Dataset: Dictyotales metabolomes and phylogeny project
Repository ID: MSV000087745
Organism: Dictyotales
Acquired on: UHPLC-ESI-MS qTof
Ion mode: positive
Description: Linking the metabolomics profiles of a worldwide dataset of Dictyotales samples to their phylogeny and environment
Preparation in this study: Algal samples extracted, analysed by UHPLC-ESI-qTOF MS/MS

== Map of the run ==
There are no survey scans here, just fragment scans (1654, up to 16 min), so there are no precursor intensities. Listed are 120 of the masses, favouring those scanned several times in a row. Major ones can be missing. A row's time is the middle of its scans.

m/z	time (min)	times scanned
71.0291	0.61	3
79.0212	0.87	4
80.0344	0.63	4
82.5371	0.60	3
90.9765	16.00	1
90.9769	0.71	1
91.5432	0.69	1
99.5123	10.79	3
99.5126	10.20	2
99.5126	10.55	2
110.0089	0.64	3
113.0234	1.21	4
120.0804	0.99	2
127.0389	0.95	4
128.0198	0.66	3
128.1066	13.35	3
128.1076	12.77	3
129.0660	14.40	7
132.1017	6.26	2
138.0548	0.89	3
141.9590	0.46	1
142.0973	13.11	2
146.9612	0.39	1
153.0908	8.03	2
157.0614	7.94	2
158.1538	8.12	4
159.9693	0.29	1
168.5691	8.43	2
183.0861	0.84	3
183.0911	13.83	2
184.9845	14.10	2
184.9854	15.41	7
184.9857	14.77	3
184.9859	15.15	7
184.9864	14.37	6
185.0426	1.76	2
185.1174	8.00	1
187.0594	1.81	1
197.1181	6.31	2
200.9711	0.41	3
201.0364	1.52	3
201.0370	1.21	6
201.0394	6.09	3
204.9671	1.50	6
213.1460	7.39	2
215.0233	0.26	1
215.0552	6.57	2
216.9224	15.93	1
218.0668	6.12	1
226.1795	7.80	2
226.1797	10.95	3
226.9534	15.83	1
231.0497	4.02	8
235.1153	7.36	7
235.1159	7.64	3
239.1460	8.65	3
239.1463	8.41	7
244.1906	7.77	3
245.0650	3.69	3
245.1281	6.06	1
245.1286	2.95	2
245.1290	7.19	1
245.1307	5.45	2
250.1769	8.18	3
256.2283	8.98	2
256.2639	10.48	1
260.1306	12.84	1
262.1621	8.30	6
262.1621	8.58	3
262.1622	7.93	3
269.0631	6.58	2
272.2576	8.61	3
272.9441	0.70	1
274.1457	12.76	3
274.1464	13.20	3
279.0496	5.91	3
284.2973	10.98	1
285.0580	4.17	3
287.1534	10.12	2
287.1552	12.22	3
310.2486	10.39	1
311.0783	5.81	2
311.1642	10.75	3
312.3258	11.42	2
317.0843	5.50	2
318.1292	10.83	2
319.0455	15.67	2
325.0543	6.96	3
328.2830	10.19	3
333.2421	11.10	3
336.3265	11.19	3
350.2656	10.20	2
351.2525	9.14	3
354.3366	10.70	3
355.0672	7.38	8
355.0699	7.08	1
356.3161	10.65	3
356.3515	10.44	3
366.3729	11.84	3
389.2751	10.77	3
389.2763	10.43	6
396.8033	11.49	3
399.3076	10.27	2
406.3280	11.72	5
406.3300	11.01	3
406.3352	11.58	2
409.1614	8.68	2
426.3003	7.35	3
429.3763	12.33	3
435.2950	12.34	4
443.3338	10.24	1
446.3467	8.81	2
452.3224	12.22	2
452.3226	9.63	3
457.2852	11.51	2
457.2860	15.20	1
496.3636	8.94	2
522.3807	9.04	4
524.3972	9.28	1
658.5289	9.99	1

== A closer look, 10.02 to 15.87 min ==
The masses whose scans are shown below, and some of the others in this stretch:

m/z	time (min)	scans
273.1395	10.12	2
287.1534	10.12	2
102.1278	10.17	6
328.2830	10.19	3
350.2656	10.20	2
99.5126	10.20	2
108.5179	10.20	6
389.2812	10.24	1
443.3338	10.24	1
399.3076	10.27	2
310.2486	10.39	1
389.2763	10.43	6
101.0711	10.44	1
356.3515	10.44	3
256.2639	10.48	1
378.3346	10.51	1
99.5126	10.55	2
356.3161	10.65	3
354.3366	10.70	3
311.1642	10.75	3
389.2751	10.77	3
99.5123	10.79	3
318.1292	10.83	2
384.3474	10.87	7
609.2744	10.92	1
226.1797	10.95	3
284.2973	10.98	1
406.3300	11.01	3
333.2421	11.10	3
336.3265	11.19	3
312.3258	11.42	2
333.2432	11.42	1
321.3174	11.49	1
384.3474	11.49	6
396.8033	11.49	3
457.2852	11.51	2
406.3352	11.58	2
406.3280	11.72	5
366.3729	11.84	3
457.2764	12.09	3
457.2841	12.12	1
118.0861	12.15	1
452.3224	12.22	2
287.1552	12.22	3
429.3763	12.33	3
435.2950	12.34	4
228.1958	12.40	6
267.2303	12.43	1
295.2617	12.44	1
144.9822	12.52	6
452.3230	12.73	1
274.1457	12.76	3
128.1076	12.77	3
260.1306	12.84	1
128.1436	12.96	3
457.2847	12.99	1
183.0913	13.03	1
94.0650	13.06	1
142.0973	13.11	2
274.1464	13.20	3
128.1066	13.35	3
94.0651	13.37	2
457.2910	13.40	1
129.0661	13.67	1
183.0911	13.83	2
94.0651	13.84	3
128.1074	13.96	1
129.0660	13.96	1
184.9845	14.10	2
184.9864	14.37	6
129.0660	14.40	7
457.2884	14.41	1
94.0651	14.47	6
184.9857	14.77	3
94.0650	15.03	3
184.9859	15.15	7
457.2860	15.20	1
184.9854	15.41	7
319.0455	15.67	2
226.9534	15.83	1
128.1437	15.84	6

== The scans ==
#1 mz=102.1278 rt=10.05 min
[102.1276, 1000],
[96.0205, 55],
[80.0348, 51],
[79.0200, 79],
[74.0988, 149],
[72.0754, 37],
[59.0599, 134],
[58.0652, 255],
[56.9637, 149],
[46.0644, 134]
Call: Composition C6H16N+; not identified further. A better scan would help confirm this.

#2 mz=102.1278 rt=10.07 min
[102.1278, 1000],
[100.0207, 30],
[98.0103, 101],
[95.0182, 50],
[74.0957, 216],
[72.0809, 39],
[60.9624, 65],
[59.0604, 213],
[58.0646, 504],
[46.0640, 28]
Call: C6H16N+; most likely C6H15N as [M+H]+. No structure assigned. (p = 0.91). Class: Organonitrogen compounds. A better scan would help confirm this.
Peak assignments: m/z 58.0646 C3H8N+ loss of C3H8 | m/z 72.0809 C4H10N+ loss of C2H6 | m/z 74.0957 C4H12N+ loss of C2H4 | m/z 102.1278 C6H16N+ (precursor)
Ranked candidates for C6H15N [M+H]+: Triethylamine, CCN(CC)CC 46% | something else 54%

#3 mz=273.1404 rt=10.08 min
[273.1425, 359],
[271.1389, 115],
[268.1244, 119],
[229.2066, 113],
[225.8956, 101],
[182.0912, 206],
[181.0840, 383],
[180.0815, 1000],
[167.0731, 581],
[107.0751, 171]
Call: Formula: undetermined. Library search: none.

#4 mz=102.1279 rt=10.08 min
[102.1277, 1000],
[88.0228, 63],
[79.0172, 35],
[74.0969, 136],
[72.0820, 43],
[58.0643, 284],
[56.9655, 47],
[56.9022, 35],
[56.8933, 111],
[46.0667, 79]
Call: Composition C6H16N+; not identified further. A better scan would help confirm this.

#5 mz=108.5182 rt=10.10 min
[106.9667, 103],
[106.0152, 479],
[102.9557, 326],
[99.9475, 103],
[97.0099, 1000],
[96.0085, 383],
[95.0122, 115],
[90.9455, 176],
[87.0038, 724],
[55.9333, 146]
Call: Formula: undetermined. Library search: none.

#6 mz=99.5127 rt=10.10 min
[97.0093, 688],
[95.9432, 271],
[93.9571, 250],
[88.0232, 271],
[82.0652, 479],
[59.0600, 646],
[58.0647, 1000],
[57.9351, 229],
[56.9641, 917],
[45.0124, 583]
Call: Formula: undetermined. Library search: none.

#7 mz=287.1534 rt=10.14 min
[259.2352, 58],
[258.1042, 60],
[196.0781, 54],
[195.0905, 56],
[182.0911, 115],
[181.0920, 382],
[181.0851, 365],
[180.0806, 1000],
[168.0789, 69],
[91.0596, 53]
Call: C20H19N2+; most likely C20H18N2 as [M+H]+. No structure assigned. (p = 0.74).
Peak assignments: m/z 180.0806 C13H10N+

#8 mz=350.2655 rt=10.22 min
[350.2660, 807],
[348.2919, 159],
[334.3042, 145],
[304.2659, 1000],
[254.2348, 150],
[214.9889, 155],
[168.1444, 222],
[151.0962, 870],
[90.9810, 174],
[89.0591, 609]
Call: Composition C19H37NNaO3+; not identified further. Another ion of the same compound would help confirm this.

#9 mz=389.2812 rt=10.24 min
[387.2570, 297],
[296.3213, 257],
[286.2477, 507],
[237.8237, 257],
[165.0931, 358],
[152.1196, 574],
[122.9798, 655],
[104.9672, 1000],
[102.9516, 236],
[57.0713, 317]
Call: Formula: undetermined. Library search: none.

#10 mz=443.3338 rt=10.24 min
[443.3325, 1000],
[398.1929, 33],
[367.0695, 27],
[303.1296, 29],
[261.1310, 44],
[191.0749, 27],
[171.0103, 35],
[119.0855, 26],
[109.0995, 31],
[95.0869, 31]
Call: Low-mass fragments fit 119.0855 C9H11+. Formula: undetermined. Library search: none.

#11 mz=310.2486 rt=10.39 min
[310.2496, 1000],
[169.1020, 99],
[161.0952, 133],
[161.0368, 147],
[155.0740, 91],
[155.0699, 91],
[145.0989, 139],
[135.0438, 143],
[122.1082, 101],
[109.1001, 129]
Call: Formula: undetermined. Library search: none.

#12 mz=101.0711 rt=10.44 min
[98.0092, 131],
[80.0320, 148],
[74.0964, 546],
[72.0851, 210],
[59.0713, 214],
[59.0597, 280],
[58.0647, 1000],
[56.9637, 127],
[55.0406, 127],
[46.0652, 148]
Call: C4H9N2O+; most likely C4H8N2O as [M+H]+. No structure assigned.

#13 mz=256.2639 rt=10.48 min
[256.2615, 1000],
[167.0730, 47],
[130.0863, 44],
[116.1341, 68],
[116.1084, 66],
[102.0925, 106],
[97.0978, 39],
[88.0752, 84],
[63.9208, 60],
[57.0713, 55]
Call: Low-mass fragments fit 88.0752 C4H10NO+. Formula: undetermined. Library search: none.

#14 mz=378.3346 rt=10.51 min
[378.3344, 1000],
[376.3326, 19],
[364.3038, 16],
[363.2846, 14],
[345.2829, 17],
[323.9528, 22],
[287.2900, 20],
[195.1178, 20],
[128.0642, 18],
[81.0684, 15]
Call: Composition C22H45NNaO2+; not identified further. Another ion of the same compound would help confirm this.

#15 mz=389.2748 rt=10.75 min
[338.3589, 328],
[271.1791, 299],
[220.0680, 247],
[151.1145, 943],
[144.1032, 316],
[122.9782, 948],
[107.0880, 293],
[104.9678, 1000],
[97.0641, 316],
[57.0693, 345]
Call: Low-mass fragments fit 57.0693 C4H9+. Formula: undetermined. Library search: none.

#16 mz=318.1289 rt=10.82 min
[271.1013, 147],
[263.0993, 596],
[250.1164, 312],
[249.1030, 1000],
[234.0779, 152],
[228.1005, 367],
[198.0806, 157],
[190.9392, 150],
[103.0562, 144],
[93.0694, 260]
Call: Low-mass fragments fit 93.0694 C7H9+. Formula: undetermined. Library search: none.

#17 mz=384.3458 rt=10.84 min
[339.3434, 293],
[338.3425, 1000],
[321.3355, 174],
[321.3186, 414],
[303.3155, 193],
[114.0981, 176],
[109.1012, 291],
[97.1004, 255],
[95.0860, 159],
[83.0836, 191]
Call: C23H46NO3+; most likely C23H45NO3 as [M+H]+. No structure assigned. (p = 0.77).
Peak assignments: m/z 95.0860 C7H11+ | m/z 97.1004 C7H13+ | m/z 109.1012 C8H13+ | m/z 338.3425 C22H44NO+ loss of CH2O2

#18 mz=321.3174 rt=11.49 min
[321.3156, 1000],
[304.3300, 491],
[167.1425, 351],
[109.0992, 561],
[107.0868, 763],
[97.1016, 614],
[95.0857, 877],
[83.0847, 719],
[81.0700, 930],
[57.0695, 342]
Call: Low-mass fragments fit 97.1016 C7H13+, 95.0857 C7H11+, 83.0847 C6H11+, 81.0700 C6H9+, 57.0695 C4H9+. Formula: undetermined. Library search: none.

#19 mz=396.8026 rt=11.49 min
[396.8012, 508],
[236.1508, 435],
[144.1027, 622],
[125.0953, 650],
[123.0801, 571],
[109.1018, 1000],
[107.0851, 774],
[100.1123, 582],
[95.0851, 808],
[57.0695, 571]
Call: Low-mass fragments fit 144.1027 C7H14NO2+, 109.1018 C8H13+, 107.0851 C8H11+, 100.1123 C6H14N+, 95.0851 C7H11+, 57.0695 C4H9+. Formula: undetermined. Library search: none.

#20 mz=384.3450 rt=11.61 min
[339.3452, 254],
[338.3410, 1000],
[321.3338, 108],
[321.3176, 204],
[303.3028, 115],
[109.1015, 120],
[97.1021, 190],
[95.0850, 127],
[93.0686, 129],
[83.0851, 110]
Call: Ion formula probably C23H46NO3+. (p = 0.84).
Peak assignments: m/z 83.0851 C6H11+ | m/z 95.0850 C7H11+ | m/z 97.1021 C7H13+ | m/z 109.1015 C8H13+ | m/z 338.3410 C22H44NO+ loss of CH2O2

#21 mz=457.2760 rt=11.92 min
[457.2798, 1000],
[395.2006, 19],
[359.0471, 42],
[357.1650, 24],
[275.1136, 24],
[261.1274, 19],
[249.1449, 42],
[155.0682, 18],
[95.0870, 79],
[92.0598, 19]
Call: Ion formula probably C22H42NaO8+.

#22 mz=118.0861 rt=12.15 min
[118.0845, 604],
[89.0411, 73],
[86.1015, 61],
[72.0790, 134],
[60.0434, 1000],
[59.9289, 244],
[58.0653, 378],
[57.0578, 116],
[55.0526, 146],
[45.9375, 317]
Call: Precursor loses C2H4O2 to 58.0653. Low-mass fragments fit 60.0434 C2H6NO+, 58.0653 C3H8N+. Formula: undetermined. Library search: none.

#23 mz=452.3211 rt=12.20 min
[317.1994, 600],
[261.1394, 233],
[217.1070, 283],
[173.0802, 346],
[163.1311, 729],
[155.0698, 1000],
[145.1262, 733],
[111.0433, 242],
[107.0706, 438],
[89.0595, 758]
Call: Tentatively Bis[2-(2-butoxyethoxy)ethyl] hexandioate, CCCCOCCOCCOC(=O)CCCCC(=O)OCCOCCOCCCC (C22H42O8, [M+NH4]+).

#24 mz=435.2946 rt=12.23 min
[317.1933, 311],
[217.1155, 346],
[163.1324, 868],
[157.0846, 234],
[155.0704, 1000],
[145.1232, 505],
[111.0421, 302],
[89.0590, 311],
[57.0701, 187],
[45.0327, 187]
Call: [M+H]+ of C22H42O8; probably Bis[2-(2-butoxyethoxy)ethyl] hexandioate, CCCCOCCOCCOC(=O)CCCCC(=O)OCCOCCOCCCC or a near isomer. (p = 0.75).
Peak assignments: m/z 45.0327 C2H5O+ | m/z 57.0701 C4H9+ | m/z 89.0590 C4H9O2+ | m/z 145.1232 C8H17O2+ | m/z 155.0704 C8H11O3+ | m/z 163.1324 C8H19O3+
Ranked candidates for C22H42O8 [M+H]+: Bis[2-(2-butoxyethoxy)ethyl] hexandioate, CCCCOCCOCCOC(=O)CCCCC(=O)OCCOCCOCCCC 43% | something else 57%

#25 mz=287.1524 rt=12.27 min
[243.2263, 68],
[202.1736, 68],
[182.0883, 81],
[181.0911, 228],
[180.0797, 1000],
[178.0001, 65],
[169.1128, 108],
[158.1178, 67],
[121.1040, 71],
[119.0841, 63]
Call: Ion formula probably C20H19N2+. A better scan would help confirm this.

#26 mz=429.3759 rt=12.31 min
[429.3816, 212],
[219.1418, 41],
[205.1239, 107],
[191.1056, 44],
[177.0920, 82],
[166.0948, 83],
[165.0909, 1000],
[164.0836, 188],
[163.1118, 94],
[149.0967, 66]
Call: Low-mass fragments fit 163.1118 C11H15O+, 149.0967 C10H13O+. Formula: undetermined. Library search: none.

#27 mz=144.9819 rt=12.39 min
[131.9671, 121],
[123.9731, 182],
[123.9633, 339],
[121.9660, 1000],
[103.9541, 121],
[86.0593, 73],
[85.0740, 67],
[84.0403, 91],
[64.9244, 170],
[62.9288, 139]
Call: Reads as inorganic or metal-containing ion. (p = 0.80)

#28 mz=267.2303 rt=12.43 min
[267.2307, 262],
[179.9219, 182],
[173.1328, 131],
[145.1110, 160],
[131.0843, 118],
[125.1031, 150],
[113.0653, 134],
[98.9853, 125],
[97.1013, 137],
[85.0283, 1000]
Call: Composition C17H31O2+; not identified further. A better scan would help confirm this.

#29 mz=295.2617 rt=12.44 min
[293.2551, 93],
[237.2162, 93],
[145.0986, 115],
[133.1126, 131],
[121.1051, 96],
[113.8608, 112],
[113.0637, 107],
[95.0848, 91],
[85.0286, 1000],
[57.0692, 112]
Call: Ion formula probably C19H35O2+. (p = 0.59).
Peak assignments: m/z 57.0692 C4H9+ | m/z 85.0286 C4H5O2+ | m/z 95.0848 C7H11+
Ranked candidates for C19H34O2 [M+H]+: 6-methyl-2-tridecyl-2,3-dihydropyran-4-one, CCCCCCCCCCCCCC1CC(=O)C=C(C)O1 15% | Sterculic acid, CCCCCCCCC1=C(CCCCCCCC(=O)O)C1 4% | something else 81%

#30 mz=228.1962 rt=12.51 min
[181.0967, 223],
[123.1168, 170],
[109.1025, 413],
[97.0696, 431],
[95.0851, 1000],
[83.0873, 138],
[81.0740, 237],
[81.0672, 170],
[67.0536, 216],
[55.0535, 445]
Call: Composition C13H26NO2+; not identified further. (p = 0.92).
Peak assignments: m/z 55.0535 C4H7+ | m/z 67.0536 C5H7+ | m/z 95.0851 C7H11+ | m/z 123.1168 C9H15+

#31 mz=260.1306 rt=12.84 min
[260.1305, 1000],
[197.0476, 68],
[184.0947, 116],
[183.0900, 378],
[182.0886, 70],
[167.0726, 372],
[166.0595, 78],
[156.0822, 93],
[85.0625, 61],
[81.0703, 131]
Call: Low-mass fragments fit 81.0703 C6H9+. Formula: undetermined. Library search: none.

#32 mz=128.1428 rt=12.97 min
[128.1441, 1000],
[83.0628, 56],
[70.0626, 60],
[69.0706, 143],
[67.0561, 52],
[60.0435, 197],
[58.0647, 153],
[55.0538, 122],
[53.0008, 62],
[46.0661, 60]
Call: Composition C8H18N+; not identified further. A better scan would help confirm this.

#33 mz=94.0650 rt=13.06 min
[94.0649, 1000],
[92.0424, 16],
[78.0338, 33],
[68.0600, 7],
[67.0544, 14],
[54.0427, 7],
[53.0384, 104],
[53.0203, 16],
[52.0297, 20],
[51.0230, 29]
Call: Composition C6H8N+; not identified further. (p = 1.00). Class: Pyridines and derivatives.
Peak assignments: m/z 51.0230 C4H3+ loss of C2H5N | m/z 53.0384 C4H5+ loss of C2H3N | m/z 67.0544 C5H7+ loss of HCN | m/z 78.0338 C5H4N+ loss of CH4 | m/z 94.0649 C6H8N+ (precursor)

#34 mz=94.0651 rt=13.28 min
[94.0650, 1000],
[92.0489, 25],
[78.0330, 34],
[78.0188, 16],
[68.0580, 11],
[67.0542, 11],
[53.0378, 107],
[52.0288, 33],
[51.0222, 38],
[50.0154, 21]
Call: Composition C6H8N+; not identified further. (p = 1.00). Class: Pyridines and derivatives.
Peak assignments: m/z 50.0154 C4H2+• | m/z 51.0222 C4H3+ loss of C2H5N | m/z 53.0378 C4H5+ loss of C2H3N | m/z 67.0542 C5H7+ loss of HCN | m/z 78.0330 C5H4N+ loss of CH4 | m/z 94.0650 C6H8N+ (precursor)

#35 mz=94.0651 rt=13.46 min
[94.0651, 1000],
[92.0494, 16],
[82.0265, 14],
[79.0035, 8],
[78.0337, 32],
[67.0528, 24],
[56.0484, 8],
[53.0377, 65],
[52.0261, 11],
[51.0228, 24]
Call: Composition C6H8N+; not identified further. (p = 1.00). Class: Pyridines and derivatives.
Peak assignments: m/z 51.0228 C4H3+ loss of C2H5N | m/z 53.0377 C4H5+ loss of C2H3N | m/z 78.0337 C5H4N+ loss of CH4 | m/z 94.0651 C6H8N+ (precursor)

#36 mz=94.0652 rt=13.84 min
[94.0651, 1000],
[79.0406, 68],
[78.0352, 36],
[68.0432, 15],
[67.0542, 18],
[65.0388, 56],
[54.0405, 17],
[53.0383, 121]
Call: Composition C6H8N+; not identified further. (p = 0.99). Class: Pyridines and derivatives.
Peak assignments: m/z 53.0383 C4H5+ loss of C2H3N | m/z 65.0388 C5H5+ loss of CH3N | m/z 67.0542 C5H7+ loss of HCN | m/z 79.0406 C5H5N+• | m/z 94.0651 C6H8N+ (precursor)

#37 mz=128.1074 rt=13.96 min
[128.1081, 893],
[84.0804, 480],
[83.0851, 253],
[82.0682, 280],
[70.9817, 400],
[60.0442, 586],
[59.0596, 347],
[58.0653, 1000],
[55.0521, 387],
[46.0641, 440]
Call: Composition C7H14NO+; not identified further. A better scan would help confirm this.

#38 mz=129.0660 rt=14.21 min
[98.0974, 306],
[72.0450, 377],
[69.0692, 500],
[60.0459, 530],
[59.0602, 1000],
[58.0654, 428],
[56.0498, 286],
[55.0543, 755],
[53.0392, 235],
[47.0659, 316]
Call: Composition C5H9N2O2+; not identified further. (p = 0.99).
Peak assignments: m/z 53.0392 C4H5+ loss of CH4N2O2 | m/z 55.0543 C4H7+ loss of CH2N2O2 | m/z 56.0498 C3H6N+ loss of C2H3NO2 | m/z 58.0654 C3H8N+ loss of C2HNO2 | m/z 59.0602 C2H7N2+ loss of C3H2O2 | m/z 72.0450 C3H6NO+ loss of C2H3NO

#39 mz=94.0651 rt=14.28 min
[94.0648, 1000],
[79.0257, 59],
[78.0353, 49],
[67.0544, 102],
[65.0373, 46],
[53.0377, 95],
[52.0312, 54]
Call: Composition C6H8N+; not identified further. (p = 1.00). Class: Pyridines and derivatives.
Peak assignments: m/z 53.0377 C4H5+ loss of C2H3N | m/z 67.0544 C5H7+ loss of HCN | m/z 94.0648 C6H8N+ (precursor)

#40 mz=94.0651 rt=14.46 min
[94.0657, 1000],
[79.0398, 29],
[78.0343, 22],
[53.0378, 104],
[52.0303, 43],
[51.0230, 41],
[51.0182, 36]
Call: Composition C6H8N+; not identified further. (p = 1.00).
Peak assignments: m/z 51.0230 C4H3+ loss of C2H5N | m/z 53.0378 C4H5+ loss of C2H3N | m/z 78.0343 C5H4N+ loss of CH4 | m/z 94.0657 C6H8N+ (precursor)

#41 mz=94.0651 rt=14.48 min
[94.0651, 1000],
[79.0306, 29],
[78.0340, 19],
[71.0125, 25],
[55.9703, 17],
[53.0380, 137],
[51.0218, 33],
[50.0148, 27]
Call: Composition C6H8N+; not identified further. (p = 1.00).
Peak assignments: m/z 50.0148 C4H2+• | m/z 53.0380 C4H5+ loss of C2H3N | m/z 78.0340 C5H4N+ loss of CH4 | m/z 94.0651 C6H8N+ (precursor)

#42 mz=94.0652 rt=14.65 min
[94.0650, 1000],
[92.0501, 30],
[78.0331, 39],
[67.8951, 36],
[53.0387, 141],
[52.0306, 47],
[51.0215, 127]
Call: Composition C6H8N+; not identified further. (p = 1.00). Class: Pyridines and derivatives.
Peak assignments: m/z 53.0387 C4H5+ loss of C2H3N | m/z 78.0331 C5H4N+ loss of CH4 | m/z 94.0650 C6H8N+ (precursor)

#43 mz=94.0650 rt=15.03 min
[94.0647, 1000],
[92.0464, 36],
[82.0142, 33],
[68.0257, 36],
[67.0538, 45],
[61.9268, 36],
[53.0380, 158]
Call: Composition C6H8N+; not identified further. (p = 1.00).
Peak assignments: m/z 53.0380 C4H5+ loss of C2H3N | m/z 67.0538 C5H7+ loss of HCN | m/z 94.0647 C6H8N+ (precursor)

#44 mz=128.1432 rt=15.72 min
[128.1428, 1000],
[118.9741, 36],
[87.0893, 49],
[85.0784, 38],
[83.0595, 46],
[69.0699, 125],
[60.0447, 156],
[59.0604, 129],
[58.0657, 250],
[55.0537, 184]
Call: C8H18N+; most likely C8H17N as [M+H]+. No structure assigned. (p = 0.94).
Peak assignments: m/z 55.0537 C4H7+ loss of C4H11N | m/z 58.0657 C3H8N+ loss of C5H10 | m/z 69.0699 C5H9+ loss of C3H9N | m/z 128.1428 C8H18N+ (precursor)

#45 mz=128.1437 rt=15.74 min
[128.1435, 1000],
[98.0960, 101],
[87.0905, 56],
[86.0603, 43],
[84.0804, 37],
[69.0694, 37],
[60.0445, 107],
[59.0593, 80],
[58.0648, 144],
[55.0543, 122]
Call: C8H18N+; most likely C8H17N as [M+H]+. No structure assigned. (p = 0.93).
Peak assignments: m/z 55.0543 C4H7+ loss of C4H11N | m/z 58.0648 C3H8N+ loss of C5H10 | m/z 69.0694 C5H9+ loss of C3H9N | m/z 84.0804 C5H10N+ loss of C3H8 | m/z 98.0960 C6H12N+ loss of C2H6 | m/z 128.1435 C8H18N+ (precursor)

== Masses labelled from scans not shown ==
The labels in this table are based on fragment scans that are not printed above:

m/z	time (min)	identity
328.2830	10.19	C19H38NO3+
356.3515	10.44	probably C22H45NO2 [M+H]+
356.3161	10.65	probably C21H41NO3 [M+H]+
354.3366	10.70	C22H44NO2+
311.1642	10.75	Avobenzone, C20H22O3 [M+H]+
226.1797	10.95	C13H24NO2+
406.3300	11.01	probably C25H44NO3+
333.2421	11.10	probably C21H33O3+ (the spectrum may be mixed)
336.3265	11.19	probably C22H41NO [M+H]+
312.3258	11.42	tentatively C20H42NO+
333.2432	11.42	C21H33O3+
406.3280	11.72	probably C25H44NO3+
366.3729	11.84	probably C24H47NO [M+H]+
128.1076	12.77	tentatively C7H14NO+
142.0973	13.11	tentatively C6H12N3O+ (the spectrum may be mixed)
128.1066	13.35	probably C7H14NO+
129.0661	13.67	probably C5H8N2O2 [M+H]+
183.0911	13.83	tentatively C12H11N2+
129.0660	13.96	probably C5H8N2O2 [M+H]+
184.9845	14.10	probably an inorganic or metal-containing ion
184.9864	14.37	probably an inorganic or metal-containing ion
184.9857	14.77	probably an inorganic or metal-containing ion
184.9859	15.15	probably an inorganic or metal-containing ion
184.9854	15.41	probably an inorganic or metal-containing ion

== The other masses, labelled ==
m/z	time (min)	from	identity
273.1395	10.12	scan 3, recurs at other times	unassigned (perhaps background, or a peak's tail)
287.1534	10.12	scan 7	probably C20H18N2 [M+H]+
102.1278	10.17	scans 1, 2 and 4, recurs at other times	probably C6H15N [M+H]+ (perhaps background, or a peak's tail)
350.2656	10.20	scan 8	probably C19H37NNaO3+
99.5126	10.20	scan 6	unassigned
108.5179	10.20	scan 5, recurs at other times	unassigned (perhaps background, or a peak's tail)
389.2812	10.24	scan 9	unassigned
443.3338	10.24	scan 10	unassigned
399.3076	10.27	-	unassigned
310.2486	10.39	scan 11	unassigned
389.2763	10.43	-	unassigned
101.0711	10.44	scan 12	probably C4H8N2O [M+H]+
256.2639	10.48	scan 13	unassigned
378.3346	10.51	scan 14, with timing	probably [M+Na]+ of the molecule that gives 356.3515 (C22H45NO2)
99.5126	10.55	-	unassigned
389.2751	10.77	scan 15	unassigned
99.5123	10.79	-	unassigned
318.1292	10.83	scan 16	unassigned
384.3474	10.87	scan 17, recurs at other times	probably C23H45NO3 [M+H]+ (perhaps background, or a peak's tail)
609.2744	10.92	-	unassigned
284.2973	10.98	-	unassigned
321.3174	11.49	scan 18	unassigned
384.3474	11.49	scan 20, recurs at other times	tentatively C23H46NO3+ (perhaps background, or a peak's tail)
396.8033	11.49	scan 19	unassigned
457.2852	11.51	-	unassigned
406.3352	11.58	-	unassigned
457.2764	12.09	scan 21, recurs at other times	tentatively C22H42NaO8+ (perhaps background, or a peak's tail)
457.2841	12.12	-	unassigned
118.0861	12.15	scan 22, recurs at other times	unassigned (perhaps background, or a peak's tail)
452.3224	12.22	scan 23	tentatively Bis[2-(2-butoxyethoxy)ethyl] hexandioate, C22H42O8 [M+NH4]+, usually a lab contaminant
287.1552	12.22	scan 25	tentatively C20H19N2+
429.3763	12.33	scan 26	unassigned
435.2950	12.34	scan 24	likely Bis[2-(2-butoxyethoxy)ethyl] hexandioate or an isomer, C22H42O8 [M+H]+, usually a lab contaminant
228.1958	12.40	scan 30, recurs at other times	C13H26NO2+ (perhaps background, or a peak's tail)
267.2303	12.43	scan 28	probably C17H31O2+
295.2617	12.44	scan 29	tentatively C19H35O2+
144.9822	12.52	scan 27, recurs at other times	probably an inorganic or metal-containing ion (perhaps background, or a peak's tail)
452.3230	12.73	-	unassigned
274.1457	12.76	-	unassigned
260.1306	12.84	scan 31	unassigned
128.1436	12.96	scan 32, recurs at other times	probably C8H18N+ (perhaps background, or a peak's tail)
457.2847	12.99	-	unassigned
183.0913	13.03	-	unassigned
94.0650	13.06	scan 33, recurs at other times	C6H8N+ (perhaps background, or a peak's tail)
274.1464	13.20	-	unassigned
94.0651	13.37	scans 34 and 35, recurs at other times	C6H8N+ (perhaps background, or a peak's tail)
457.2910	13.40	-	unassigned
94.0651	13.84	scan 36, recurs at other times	C6H8N+ (perhaps background, or a peak's tail)
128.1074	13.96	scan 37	probably C7H14NO+
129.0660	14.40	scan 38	C5H9N2O2+
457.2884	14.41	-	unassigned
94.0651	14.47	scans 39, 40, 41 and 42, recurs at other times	C6H8N+ (perhaps background, or a peak's tail)
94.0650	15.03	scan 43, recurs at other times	C6H8N+ (perhaps background, or a peak's tail)
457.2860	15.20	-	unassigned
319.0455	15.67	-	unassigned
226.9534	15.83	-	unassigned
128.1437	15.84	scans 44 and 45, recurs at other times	probably C8H17N [M+H]+ (perhaps background, or a peak's tail)

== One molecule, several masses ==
- At 10.44 min, 2 masses probably come from one molecule, C22H45NO2: 356.3515 [M+H]+ and 378.3346 [M+Na]+.